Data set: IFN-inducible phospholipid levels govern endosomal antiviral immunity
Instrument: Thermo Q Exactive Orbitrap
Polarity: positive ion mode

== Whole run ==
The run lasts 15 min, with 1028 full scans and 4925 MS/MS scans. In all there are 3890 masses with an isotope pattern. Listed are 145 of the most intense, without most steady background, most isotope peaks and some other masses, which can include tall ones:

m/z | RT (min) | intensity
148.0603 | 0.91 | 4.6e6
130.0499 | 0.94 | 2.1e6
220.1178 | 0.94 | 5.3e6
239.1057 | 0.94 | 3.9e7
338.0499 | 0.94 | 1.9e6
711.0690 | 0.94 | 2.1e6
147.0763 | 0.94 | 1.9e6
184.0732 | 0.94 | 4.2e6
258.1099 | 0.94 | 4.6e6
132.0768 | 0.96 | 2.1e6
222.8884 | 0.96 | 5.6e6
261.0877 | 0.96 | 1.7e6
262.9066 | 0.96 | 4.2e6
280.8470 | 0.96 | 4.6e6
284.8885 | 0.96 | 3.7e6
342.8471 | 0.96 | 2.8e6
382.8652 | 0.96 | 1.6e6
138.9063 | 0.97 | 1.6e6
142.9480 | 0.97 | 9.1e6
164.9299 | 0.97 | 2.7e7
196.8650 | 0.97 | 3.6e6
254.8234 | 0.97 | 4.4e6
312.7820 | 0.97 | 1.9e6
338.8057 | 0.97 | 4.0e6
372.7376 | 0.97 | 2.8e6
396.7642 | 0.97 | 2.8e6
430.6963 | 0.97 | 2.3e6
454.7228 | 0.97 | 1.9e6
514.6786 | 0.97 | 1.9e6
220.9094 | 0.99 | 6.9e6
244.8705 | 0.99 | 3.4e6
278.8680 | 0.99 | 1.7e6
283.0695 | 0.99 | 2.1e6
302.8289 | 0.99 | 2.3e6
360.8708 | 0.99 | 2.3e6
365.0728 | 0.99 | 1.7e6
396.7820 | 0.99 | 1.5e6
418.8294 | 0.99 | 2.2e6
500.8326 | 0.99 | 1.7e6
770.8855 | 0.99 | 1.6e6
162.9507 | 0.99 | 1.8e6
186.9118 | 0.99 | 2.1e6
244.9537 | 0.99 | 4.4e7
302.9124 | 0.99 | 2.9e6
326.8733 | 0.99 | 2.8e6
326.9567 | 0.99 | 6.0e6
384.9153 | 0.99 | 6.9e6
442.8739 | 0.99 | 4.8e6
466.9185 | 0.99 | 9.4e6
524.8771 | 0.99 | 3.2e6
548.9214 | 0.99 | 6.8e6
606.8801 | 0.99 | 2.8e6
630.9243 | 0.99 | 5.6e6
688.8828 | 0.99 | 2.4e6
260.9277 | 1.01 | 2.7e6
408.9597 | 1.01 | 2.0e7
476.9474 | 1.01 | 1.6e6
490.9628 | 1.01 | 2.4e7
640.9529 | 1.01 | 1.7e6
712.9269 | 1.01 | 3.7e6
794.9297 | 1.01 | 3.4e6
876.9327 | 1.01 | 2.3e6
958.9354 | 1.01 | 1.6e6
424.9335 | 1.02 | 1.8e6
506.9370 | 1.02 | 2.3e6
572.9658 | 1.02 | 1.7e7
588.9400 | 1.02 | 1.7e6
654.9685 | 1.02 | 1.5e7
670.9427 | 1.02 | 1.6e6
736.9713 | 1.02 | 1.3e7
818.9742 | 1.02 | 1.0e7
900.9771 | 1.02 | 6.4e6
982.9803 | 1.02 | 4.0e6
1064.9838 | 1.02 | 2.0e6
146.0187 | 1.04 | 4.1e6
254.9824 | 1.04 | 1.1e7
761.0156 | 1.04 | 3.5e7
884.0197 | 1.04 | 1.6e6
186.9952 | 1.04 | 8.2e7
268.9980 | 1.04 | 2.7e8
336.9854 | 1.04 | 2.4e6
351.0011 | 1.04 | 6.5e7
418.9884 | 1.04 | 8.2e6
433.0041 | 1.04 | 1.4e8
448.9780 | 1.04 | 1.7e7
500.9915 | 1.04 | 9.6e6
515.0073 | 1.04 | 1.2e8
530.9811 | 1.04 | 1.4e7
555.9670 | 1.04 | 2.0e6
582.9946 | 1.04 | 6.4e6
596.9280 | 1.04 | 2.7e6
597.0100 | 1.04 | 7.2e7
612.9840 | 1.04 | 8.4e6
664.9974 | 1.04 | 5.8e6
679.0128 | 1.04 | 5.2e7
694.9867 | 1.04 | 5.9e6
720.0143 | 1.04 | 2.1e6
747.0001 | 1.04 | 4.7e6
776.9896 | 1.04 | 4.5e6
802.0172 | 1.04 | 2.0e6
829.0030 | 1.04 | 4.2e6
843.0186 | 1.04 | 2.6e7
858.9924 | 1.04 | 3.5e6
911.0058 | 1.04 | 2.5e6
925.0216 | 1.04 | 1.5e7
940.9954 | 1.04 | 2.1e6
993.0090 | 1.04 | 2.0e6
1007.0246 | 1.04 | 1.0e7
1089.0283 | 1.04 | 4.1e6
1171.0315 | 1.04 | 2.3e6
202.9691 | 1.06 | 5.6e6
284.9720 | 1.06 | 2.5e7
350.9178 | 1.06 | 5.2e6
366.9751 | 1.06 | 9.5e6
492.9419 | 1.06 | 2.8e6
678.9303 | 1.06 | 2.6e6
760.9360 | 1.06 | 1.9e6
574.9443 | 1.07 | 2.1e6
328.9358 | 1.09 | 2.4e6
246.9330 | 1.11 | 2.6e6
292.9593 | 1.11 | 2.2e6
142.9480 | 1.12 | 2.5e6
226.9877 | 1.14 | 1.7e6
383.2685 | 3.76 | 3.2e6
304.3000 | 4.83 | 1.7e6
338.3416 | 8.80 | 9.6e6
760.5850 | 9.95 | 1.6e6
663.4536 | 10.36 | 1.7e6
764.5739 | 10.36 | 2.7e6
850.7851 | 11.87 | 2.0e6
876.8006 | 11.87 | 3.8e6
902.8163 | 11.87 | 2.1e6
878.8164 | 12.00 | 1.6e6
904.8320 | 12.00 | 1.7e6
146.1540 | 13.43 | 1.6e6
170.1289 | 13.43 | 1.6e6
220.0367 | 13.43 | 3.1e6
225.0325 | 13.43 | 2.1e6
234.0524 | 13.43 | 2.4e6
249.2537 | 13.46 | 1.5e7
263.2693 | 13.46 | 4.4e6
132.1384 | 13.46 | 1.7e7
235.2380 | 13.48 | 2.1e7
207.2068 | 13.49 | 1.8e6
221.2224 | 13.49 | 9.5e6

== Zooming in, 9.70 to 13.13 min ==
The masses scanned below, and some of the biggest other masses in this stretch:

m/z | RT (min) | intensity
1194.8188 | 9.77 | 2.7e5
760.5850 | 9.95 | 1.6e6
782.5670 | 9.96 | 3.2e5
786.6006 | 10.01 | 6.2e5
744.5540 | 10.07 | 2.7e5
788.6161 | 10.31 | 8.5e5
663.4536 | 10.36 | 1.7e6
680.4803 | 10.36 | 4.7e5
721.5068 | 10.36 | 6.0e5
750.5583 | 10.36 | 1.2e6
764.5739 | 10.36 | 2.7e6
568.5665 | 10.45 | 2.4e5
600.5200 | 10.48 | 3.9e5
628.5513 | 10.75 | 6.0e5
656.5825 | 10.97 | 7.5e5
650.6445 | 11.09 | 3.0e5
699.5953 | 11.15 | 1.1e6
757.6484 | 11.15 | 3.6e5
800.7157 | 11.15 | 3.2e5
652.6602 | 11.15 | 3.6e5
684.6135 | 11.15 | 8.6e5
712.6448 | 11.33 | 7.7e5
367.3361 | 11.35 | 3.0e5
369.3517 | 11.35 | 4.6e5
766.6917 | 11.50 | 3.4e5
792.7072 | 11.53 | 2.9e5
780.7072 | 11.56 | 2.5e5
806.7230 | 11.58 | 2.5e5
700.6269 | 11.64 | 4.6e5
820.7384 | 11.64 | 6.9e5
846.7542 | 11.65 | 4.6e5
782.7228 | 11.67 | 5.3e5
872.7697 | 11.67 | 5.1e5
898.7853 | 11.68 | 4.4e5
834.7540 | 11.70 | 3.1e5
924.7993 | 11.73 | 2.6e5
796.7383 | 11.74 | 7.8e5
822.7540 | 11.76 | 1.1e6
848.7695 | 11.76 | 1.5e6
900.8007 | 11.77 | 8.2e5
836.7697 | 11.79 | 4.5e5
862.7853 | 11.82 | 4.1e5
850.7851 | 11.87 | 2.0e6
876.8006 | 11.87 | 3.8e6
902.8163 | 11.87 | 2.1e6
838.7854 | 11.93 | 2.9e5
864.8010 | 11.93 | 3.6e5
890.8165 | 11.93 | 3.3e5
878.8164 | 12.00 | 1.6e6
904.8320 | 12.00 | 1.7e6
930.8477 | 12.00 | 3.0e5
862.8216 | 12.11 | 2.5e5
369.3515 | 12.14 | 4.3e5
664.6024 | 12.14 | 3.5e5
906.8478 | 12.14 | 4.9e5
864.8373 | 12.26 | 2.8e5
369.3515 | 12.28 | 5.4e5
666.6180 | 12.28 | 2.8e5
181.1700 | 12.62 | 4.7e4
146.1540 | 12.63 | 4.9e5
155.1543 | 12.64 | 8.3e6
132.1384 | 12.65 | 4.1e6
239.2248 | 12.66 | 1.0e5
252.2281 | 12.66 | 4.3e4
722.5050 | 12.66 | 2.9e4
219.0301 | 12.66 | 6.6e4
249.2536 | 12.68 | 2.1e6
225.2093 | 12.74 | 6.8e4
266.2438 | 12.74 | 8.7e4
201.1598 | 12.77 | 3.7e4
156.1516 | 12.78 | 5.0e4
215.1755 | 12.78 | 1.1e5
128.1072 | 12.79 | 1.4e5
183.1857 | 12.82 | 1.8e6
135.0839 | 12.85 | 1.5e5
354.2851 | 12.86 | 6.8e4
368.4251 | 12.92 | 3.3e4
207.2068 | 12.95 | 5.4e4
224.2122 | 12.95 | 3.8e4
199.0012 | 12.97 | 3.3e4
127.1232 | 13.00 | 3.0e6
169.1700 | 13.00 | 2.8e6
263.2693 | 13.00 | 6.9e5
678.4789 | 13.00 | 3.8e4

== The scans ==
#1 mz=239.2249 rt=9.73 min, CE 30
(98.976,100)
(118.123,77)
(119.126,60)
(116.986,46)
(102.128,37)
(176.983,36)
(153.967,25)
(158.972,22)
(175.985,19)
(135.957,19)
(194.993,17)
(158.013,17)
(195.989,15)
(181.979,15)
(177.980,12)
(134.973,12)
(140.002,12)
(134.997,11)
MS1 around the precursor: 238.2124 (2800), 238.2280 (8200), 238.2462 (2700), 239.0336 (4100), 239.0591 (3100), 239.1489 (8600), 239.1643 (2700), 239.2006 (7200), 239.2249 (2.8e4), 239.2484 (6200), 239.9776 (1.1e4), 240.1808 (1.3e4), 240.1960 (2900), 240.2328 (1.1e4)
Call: Fragments with one fitting formula: 102.128 C6H16N+. The spectrum may be mixed.

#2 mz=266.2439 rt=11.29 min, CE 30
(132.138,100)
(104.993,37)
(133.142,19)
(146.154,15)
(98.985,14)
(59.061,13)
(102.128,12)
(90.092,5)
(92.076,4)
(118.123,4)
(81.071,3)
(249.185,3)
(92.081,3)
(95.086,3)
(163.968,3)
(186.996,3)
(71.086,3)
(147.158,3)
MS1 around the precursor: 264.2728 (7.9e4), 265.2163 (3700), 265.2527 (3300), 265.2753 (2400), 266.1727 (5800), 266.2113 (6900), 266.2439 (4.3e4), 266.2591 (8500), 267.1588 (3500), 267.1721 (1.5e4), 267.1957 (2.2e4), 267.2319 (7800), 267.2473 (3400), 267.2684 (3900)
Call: Fragments with one fitting formula: 146.154 C8H20NO+, 132.138 C7H18NO+, 102.128 C6H16N+.

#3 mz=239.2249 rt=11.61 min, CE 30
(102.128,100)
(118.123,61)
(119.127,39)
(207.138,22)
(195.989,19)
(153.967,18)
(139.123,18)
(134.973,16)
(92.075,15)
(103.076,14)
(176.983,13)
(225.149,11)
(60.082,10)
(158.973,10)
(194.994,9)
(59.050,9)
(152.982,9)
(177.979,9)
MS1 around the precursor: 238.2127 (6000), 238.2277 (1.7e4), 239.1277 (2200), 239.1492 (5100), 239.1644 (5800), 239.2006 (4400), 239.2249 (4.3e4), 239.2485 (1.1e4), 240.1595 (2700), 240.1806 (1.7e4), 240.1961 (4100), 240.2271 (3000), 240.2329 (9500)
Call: Fragments with one fitting formula: 102.128 C6H16N+.

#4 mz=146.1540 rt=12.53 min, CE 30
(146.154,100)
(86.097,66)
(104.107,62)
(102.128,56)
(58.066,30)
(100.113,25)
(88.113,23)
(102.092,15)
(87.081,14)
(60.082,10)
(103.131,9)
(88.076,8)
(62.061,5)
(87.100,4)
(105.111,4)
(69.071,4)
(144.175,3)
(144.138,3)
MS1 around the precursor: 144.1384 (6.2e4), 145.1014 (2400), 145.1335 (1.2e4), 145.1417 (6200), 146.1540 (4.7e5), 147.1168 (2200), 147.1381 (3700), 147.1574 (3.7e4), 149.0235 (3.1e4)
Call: The ion is C8H20NO+. (p = 0.93).
Peak formulas, by exact mass:
- 146.154 C8H20NO+ (precursor)
- 104.107 C5H14NO+ loss of C3H6
- 102.128 C6H16N+ loss of C2H4O
- 102.092 C5H12NO+ loss of C3H8
- 100.113 C6H14N+ loss of C2H6O
- 88.113 C5H14N+ loss of C3H6O
- 88.076 C4H10NO+ loss of C4H10
- 87.081 C5H11O+ loss of C3H9N
- 86.097 C5H12N+ loss of C3H8O
- 69.071 C5H9+
- 62.061 C2H8NO+ loss of C6H12
- 60.082 C3H10N+ loss of C5H10O
- 58.066 C3H8N+ loss of C5H12O

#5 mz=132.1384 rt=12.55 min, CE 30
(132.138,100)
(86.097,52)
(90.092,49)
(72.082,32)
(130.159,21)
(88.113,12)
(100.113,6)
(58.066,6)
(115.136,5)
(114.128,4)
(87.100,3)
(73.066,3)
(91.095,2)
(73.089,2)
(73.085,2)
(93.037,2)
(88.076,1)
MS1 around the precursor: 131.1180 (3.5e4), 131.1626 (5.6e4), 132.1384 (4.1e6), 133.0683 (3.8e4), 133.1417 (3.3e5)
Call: The ion is C7H18NO+. (p = 0.99). Likely class: Organonitrogen compounds.
Peak formulas, by exact mass:
- 132.138 C7H18NO+ (precursor)
- 114.128 C7H16N+ loss of H2O
- 100.113 C6H14N+ loss of CH4O
- 90.092 C4H12NO+ loss of C3H6
- 88.113 C5H14N+ loss of C2H4O
- 86.097 C5H12N+ loss of C2H6O
- 73.066 C4H9O+ loss of C3H9N
- 72.082 C4H10N+ loss of C3H8O
- 58.066 C3H8N+ loss of C4H10O

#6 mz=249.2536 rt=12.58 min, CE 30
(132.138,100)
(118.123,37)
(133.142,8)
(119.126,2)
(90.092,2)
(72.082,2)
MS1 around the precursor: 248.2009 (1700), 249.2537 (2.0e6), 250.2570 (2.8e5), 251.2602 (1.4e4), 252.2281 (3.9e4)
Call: Fragments with one fitting formula: 132.138 C7H18NO+, 118.123 C6H16NO+.

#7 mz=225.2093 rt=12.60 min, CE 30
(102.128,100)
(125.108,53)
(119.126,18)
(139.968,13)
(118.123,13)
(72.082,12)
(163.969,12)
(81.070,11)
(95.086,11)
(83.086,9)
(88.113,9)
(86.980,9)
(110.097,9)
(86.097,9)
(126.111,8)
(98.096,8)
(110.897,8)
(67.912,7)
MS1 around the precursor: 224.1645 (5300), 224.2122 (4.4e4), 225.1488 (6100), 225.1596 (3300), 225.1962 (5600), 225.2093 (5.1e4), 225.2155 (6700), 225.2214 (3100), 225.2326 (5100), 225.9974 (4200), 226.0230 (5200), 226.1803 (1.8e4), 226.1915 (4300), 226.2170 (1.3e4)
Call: Fragments with one fitting formula: 125.108 C7H13N2+, 110.097 C7H12N+, 102.128 C6H16N+, 98.096 C6H12N+, 88.113 C5H14N+, 86.097 C5H12N+.

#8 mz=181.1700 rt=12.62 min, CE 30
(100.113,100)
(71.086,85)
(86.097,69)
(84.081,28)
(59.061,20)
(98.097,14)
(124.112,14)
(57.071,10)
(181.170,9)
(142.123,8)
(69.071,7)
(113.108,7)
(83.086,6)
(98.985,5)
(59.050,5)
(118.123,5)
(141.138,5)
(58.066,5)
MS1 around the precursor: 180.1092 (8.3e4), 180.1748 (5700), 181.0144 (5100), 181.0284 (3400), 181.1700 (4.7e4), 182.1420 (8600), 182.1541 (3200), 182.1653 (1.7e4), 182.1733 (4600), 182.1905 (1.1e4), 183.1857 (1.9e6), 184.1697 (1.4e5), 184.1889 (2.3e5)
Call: The ion is C11H21N2+. (p = 0.93).
Peak formulas, by exact mass:
- 181.170 C11H21N2+ (precursor)
- 124.112 C8H14N+ loss of C3H7N
- 113.108 C6H13N2+ loss of C5H8
- 100.113 C6H14N+ loss of C5H7N
- 98.097 C6H12N+ loss of C5H9N
- 86.097 C5H12N+ loss of C6H9N
- 84.081 C5H10N+ loss of C6H11N
- 83.086 C6H11+ loss of C5H10N2
- 71.086 C5H11+ loss of C6H10N2
- 69.071 C5H9+ loss of C6H12N2
- 59.061 C2H7N2+ loss of C9H14
- 58.066 C3H8N+ loss of C8H13N
- 57.071 C4H9+ loss of C7H12N2

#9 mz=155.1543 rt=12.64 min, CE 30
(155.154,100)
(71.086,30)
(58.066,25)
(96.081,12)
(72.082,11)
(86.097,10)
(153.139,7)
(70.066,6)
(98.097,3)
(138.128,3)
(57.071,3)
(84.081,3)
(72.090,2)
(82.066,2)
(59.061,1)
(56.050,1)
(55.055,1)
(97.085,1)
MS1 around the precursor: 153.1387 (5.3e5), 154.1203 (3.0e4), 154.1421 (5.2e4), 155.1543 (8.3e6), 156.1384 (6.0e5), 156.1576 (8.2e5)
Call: The ion is C9H19N2+. (p = 0.98).
Peak formulas, by exact mass:
- 155.154 C9H19N2+ (precursor)
- 138.128 C9H16N+ loss of NH3
- 98.097 C6H12N+ loss of C3H7N
- 96.081 C6H10N+ loss of C3H9N
- 86.097 C5H12N+ loss of C4H7N
- 84.081 C5H10N+ loss of C4H9N
- 82.066 C5H8N+ loss of C4H11N
- 72.082 C4H10N+ loss of C5H9N
- 71.086 C5H11+ loss of C4H8N2
- 70.066 C4H8N+ loss of C5H11N
- 59.061 C2H7N2+ loss of C7H12
- 58.066 C3H8N+ loss of C6H11N
- 57.071 C4H9+ loss of C5H10N2
- 56.050 C3H6N+ loss of C6H13N

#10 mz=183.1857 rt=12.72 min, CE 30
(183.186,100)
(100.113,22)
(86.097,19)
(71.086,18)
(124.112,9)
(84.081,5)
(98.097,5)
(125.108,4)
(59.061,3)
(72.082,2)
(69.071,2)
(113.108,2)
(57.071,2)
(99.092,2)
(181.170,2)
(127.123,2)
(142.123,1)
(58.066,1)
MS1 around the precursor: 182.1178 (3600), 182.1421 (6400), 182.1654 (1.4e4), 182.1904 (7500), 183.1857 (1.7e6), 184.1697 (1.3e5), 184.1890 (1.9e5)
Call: The ion is C11H23N2+. (p = 0.99).
Peak formulas, by exact mass:
- 183.186 C11H23N2+ (precursor)
- 127.123 C7H15N2+ loss of C4H8
- 125.108 C7H13N2+ loss of C4H10
- 124.112 C8H14N+ loss of C3H9N
- 113.108 C6H13N2+ loss of C5H10
- 100.113 C6H14N+ loss of C5H9N
- 99.092 C5H11N2+ loss of C6H12
- 98.097 C6H12N+ loss of C5H11N
- 86.097 C5H12N+ loss of C6H11N
- 84.081 C5H10N+ loss of C6H13N
- 72.082 C4H10N+ loss of C7H13N
- 71.086 C5H11+ loss of C6H12N2
- 69.071 C5H9+ loss of C6H14N2
- 59.061 C2H7N2+ loss of C9H16
- 58.066 C3H8N+ loss of C8H15N
- 57.071 C4H9+ loss of C7H14N2

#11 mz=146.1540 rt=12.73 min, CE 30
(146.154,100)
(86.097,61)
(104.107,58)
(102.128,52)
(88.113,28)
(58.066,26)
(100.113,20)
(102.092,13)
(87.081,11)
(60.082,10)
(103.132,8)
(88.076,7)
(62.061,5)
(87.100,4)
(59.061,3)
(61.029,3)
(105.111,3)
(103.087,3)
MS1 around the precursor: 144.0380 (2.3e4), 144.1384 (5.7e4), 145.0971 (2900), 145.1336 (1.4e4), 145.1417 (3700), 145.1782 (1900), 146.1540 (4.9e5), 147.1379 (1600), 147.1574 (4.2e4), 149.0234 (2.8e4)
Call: The ion is C8H20NO+. (p = 0.93).
Peak formulas, by exact mass:
- 146.154 C8H20NO+ (precursor)
- 104.107 C5H14NO+ loss of C3H6
- 102.128 C6H16N+ loss of C2H4O
- 102.092 C5H12NO+ loss of C3H8
- 100.113 C6H14N+ loss of C2H6O
- 88.113 C5H14N+ loss of C3H6O
- 88.076 C4H10NO+ loss of C4H10
- 87.081 C5H11O+ loss of C3H9N
- 86.097 C5H12N+ loss of C3H8O
- 62.061 C2H8NO+ loss of C6H12
- 60.082 C3H10N+ loss of C5H10O
- 58.066 C3H8N+ loss of C5H12O

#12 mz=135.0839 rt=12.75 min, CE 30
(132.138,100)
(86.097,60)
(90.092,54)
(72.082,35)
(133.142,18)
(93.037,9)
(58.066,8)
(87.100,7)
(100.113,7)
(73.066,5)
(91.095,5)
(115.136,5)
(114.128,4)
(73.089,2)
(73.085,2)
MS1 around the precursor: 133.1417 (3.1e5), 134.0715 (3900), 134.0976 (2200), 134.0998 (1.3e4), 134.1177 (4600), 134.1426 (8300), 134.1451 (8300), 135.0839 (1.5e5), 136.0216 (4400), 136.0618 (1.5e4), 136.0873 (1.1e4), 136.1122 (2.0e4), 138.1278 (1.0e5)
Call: Unknown.

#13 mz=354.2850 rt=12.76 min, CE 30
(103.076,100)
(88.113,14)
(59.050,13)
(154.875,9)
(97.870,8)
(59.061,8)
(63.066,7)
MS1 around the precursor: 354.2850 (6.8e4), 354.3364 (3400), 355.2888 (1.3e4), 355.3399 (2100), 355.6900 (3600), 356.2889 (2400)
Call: Best ion formula, uncertain: C17H40NO6+. This scan alone may not settle the call. (p = 0.76).
Peak formulas, by exact mass:
- 103.076 C5H11O2+
- 59.050 C3H7O+

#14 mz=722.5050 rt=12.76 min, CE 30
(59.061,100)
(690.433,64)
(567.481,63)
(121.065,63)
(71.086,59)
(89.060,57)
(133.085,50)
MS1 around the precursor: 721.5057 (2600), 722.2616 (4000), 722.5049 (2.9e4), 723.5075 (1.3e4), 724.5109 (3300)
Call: Best ion formula, uncertain: C37H72NO12+. The call may need more than this one scan.

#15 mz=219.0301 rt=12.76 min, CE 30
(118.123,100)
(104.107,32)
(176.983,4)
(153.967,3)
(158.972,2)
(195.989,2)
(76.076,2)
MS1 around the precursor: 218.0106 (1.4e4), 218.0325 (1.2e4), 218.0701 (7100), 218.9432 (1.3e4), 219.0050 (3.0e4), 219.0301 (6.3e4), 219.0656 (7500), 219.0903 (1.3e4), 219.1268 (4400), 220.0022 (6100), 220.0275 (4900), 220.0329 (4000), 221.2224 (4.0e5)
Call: Unassigned. The spectrum may be mixed.

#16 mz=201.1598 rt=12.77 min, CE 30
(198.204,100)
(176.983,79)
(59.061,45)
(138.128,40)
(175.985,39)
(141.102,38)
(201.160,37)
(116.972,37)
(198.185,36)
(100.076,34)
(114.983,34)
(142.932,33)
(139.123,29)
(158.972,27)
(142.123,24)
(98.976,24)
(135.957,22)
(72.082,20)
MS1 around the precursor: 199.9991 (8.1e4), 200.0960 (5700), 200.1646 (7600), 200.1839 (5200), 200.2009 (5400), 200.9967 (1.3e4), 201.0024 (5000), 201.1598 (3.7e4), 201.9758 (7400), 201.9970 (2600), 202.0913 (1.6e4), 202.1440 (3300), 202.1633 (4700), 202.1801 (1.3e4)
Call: Fragments with one fitting formula: 142.123 C8H16NO+, 100.076 C5H10NO+.

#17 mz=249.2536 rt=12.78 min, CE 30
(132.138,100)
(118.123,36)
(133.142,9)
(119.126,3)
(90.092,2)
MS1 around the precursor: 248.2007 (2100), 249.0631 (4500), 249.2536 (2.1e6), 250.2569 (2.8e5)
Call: Fragments with one fitting formula: 132.138 C7H18NO+, 118.123 C6H16NO+.

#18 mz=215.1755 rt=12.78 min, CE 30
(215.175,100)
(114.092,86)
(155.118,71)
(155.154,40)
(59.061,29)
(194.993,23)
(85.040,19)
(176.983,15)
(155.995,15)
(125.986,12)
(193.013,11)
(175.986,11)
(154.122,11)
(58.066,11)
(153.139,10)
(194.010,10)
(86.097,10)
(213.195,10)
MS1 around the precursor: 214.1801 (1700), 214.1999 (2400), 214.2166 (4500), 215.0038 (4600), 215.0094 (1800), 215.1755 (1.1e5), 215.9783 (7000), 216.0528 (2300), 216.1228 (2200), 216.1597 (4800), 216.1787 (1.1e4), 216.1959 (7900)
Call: C11H23N2O2+; most likely C11H22N2O2 as [M+H]+. No structure assigned. (p = 0.93).
Peak formulas, by exact mass:
- 215.175 C11H23N2O2+ (precursor)
- 155.154 C9H19N2+ loss of C2H4O2
- 155.118 C8H15N2O+ loss of C3H8O
- 153.139 C9H17N2+ loss of C2H6O2
- 114.092 C6H12NO+ loss of C5H11NO
- 86.097 C5H12N+ loss of C6H11NO2
- 85.040 C3H5N2O+ loss of C8H18O
- 59.061 C2H7N2+ loss of C9H16O2
- 58.066 C3H8N+ loss of C8H15NO2
Possible structures for C11H22N2O2 [M+H]+ (probability):
- CC(=O)CC(C)NCCCCNC(C)=O, p=11%
- N-(4-acetamidobutyl)pentanamide, CCCCC(=O)NCCCCNC(C)=O (in silico), p=6%
- not listed, p=83%

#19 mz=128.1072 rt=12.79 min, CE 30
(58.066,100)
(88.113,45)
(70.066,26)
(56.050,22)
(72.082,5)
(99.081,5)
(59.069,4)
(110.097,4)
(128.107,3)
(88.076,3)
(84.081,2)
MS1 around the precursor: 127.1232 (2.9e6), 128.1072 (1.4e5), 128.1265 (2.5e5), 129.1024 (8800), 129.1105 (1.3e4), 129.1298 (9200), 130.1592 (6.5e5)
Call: C7H14NO+; most likely C7H13NO as [M+H]+. No structure assigned. (p = 0.86) The spectrum may be mixed.
Peak formulas, by exact mass:
- 128.107 C7H14NO+ (precursor)
- 99.081 C6H11O+ loss of CH3N
- 72.082 C4H10N+ loss of C3H4O
- 70.066 C4H8N+ loss of C3H6O
- 58.066 C3H8N+ loss of C4H6O
- 56.050 C3H6N+ loss of C4H8O

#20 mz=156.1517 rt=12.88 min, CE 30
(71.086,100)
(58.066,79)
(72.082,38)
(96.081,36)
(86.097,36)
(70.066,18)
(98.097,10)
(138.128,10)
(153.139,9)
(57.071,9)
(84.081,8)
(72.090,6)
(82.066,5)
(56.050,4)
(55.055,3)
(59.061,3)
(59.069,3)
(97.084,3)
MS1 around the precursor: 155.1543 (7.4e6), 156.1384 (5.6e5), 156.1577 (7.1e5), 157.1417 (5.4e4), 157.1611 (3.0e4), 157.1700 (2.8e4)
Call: Fragments with one fitting formula: 98.097 C6H12N+, 96.081 C6H10N+, 86.097 C5H12N+, 84.081 C5H10N+, 82.066 C5H8N+. The spectrum may be mixed.

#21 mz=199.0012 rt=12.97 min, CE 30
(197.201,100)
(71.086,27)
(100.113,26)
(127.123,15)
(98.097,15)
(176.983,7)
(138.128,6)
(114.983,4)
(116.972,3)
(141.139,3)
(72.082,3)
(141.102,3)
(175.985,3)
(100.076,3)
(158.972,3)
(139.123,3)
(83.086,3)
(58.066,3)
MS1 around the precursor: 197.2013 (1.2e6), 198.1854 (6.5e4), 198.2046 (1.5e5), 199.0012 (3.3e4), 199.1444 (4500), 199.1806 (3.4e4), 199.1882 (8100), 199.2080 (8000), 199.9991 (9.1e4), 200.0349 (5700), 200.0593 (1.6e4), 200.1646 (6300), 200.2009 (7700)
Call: No annotation. The spectrum may be mixed.

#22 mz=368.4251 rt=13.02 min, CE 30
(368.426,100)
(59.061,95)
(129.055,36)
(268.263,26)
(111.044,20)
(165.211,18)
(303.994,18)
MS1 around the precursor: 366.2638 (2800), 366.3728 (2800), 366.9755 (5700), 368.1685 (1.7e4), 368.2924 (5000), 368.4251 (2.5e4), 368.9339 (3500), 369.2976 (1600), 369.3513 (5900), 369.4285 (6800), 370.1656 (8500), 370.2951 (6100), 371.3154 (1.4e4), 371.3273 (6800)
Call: Fragments with one fitting formula: 129.055 C6H9O3+, 111.044 C6H7O2+. The spectrum may be mixed.

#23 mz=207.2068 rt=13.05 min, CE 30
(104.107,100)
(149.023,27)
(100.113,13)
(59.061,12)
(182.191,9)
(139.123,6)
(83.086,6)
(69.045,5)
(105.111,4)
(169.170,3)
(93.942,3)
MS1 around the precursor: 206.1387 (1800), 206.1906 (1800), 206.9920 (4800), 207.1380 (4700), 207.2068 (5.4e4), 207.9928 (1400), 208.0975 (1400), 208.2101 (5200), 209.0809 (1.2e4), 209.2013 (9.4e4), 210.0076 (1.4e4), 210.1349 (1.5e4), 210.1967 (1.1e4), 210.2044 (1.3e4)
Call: Possibly a dimer of the ion at 104.107. Fragments with one fitting formula: 104.107 C5H14NO+.

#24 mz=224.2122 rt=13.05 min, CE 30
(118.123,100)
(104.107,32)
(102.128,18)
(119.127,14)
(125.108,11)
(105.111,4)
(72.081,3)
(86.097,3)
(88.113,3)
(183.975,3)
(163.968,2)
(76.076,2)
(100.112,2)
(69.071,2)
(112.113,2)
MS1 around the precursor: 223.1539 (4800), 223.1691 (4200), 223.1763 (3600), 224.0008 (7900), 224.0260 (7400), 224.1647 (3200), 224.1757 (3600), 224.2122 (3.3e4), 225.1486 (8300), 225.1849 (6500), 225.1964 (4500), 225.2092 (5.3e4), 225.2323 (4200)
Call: The ion is C13H26N3+. This ion alone may not settle the call. Some main peaks are unassigned, so the spectrum may be mixed.

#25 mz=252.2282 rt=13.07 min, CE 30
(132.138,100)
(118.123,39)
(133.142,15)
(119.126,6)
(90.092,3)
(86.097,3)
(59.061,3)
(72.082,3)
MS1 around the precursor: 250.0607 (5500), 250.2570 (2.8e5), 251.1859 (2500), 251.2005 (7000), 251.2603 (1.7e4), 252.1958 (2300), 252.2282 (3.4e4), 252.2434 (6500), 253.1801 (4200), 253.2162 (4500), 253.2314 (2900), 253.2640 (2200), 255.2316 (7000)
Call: Fragments with one fitting formula: 132.138 C7H18NO+, 118.123 C6H16NO+.

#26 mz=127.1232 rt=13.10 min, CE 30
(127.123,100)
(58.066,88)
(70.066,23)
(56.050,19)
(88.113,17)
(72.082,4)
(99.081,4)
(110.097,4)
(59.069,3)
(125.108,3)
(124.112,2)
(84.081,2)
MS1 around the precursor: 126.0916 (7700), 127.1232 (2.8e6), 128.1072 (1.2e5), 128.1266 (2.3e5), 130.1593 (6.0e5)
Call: C7H15N2+; most likely C7H14N2 as [M+H]+. No structure assigned. (p = 0.71).
Peak formulas, by exact mass:
- 127.123 C7H15N2+ (precursor)
- 110.097 C7H12N+ loss of NH3
- 88.113 C5H14N+ loss of C2HN
- 72.082 C4H10N+ loss of C3H5N
- 70.066 C4H8N+ loss of C3H7N
- 58.066 C3H8N+ loss of C4H7N
- 56.050 C3H6N+ loss of C4H9N

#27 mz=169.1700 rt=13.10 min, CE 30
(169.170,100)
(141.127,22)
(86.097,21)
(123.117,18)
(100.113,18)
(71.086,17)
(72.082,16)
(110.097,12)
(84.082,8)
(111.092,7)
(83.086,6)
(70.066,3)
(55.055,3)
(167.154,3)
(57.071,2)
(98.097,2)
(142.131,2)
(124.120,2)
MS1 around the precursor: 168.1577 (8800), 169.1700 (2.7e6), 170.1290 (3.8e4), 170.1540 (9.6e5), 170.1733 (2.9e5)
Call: Best ion formula, uncertain: C10H21N2+. (p = 0.56).
Peak formulas, by exact mass:
- 169.170 C10H21N2+ (precursor)
- 123.117 C9H15+ loss of CH6N2
- 111.092 C6H11N2+ loss of C4H10
- 110.097 C7H12N+ loss of C3H9N
- 100.113 C6H14N+ loss of C4H7N
- 98.097 C6H12N+ loss of C4H9N
- 86.097 C5H12N+ loss of C5H9N
- 84.082 C5H10N+ loss of C5H11N
- 83.086 C6H11+ loss of C4H10N2
- 72.082 C4H10N+ loss of C6H11N
- 71.086 C5H11+ loss of C5H10N2
- 70.066 C4H8N+ loss of C6H13N
- 57.071 C4H9+ loss of C6H12N2
- 55.055 C4H7+ loss of C6H14N2

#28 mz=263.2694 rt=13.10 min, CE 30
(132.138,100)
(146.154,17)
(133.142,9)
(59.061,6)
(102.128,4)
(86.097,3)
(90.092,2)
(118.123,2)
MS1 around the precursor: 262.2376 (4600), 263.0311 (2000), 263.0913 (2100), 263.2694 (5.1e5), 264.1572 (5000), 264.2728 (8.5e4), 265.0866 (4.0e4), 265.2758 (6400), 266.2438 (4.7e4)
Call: C14H35N2O2+; most likely C7H17NO as [2M+H]+. No structure assigned. (p = 0.71). Likely class: Organonitrogen compounds. This ion alone may not settle the call.
Peak formulas, by exact mass:
- 146.154 C8H20NO+ loss of C6H15NO
- 132.138 C7H18NO+ loss of C7H17NO
- 102.128 C6H16N+ loss of C8H19NO2
- 59.061 C2H7N2+

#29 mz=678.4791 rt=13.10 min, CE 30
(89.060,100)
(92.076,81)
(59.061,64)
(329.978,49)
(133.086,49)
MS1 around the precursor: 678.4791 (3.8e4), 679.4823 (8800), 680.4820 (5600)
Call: C35H68NO11+; most likely C35H64O11 as [M+NH4]+. No structure assigned. Some main peaks are unassigned, so the spectrum may be mixed.

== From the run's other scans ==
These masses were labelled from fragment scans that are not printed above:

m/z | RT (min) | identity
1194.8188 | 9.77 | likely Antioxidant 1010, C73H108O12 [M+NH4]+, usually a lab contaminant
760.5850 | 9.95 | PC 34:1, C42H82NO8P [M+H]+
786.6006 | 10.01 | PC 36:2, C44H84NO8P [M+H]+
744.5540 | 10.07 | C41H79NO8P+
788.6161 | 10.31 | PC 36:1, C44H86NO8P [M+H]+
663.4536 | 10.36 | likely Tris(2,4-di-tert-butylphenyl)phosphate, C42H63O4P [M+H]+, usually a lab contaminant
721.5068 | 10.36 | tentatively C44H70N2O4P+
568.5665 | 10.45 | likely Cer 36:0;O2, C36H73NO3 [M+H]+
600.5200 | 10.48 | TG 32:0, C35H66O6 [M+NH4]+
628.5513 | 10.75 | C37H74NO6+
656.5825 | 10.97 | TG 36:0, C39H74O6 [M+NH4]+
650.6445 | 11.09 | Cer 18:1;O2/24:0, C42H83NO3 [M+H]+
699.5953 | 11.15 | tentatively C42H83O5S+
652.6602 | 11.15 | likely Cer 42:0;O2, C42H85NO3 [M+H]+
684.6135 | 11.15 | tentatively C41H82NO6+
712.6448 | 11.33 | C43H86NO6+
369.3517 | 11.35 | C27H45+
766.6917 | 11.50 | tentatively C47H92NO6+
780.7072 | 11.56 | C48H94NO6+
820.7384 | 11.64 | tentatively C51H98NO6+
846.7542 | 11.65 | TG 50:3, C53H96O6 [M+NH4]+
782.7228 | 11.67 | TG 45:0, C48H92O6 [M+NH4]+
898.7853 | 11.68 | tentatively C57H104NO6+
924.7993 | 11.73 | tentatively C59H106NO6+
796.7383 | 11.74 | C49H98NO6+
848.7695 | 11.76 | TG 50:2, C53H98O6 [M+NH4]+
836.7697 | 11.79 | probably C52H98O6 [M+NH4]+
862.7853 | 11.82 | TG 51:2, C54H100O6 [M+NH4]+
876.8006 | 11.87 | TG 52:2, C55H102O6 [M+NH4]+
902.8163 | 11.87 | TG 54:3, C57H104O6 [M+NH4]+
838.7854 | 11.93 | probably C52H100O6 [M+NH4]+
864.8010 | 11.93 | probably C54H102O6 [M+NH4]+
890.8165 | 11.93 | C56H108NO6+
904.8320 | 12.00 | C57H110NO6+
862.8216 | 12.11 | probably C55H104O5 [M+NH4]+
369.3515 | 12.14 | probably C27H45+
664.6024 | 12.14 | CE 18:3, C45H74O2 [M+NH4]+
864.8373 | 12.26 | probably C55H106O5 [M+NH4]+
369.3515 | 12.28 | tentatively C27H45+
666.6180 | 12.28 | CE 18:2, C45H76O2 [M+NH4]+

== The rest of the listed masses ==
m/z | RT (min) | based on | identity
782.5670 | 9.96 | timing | probably [M+Na]+ of the molecule that gives 760.5850 (PC 34:1)
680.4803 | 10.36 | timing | probably [M+NH4]+ of the molecule that gives 663.4536 (likely Tris(2,4-di-tert-butylphenyl)phosphate), usually a lab contaminant
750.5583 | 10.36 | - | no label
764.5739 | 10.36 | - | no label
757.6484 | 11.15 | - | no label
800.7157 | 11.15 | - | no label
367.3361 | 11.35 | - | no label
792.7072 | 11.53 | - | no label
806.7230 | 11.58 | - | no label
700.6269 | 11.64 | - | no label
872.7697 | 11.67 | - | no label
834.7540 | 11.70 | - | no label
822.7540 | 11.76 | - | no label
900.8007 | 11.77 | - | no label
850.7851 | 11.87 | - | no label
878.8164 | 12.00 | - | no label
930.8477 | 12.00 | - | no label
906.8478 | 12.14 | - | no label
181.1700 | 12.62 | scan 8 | C11H21N2+
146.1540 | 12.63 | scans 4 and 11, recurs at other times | C8H20NO+ (perhaps background, or a peak's tail)
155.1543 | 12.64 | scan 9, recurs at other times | C9H19N2+ (perhaps background, or a peak's tail)
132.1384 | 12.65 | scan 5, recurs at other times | C7H18NO+ (perhaps background, or a peak's tail)
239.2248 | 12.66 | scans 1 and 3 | no label
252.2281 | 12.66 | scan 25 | no label
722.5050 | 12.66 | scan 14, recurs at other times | tentatively C37H72NO12+ (perhaps background, or a peak's tail)
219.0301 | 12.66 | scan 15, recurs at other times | no label (perhaps background, or a peak's tail)
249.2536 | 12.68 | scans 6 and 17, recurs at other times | no label (perhaps background, or a peak's tail)
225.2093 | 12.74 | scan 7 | no label
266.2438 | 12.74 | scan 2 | no label
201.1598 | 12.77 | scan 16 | no label
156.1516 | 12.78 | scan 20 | no label
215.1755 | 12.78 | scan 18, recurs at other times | probably C11H22N2O2 [M+H]+ (perhaps background, or a peak's tail)
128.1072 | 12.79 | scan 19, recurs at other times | probably C7H13NO [M+H]+ (the spectrum may be mixed) (perhaps background, or a peak's tail)
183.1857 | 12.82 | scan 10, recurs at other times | C11H23N2+ (perhaps background, or a peak's tail)
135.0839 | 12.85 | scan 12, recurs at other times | no label (perhaps background, or a peak's tail)
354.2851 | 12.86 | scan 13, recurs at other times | tentatively C17H40NO6+ (perhaps background, or a peak's tail)
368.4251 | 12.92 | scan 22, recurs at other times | no label (perhaps background, or a peak's tail)
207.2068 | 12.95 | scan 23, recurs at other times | no label (perhaps background, or a peak's tail)
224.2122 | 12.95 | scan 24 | probably C13H26N3+ (the spectrum may be mixed)
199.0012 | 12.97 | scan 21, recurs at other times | no label (perhaps background, or a peak's tail)
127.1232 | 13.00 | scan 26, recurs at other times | probably C7H14N2 [M+H]+ (perhaps background, or a peak's tail)
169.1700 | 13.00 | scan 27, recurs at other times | tentatively C10H21N2+ (perhaps background, or a peak's tail)
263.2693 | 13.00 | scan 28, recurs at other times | probably C7H17NO [2M+H]+ (perhaps background, or a peak's tail)
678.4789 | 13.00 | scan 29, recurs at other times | probably C35H64O11 [M+NH4]+ (the spectrum may be mixed) (perhaps background, or a peak's tail)

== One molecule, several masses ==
- At 9.95 min, 2 masses probably come from one molecule, PC 34:1 (C42H82NO8P): 760.5850 [M+H]+ and 782.5670 [M+Na]+.
- At 10.36 min, 2 masses probably come from one molecule, likely Tris(2,4-di-tert-butylphenyl)phosphate (C42H63O4P), usually a lab contaminant: 663.4536 [M+H]+ and 680.4803 [M+NH4]+.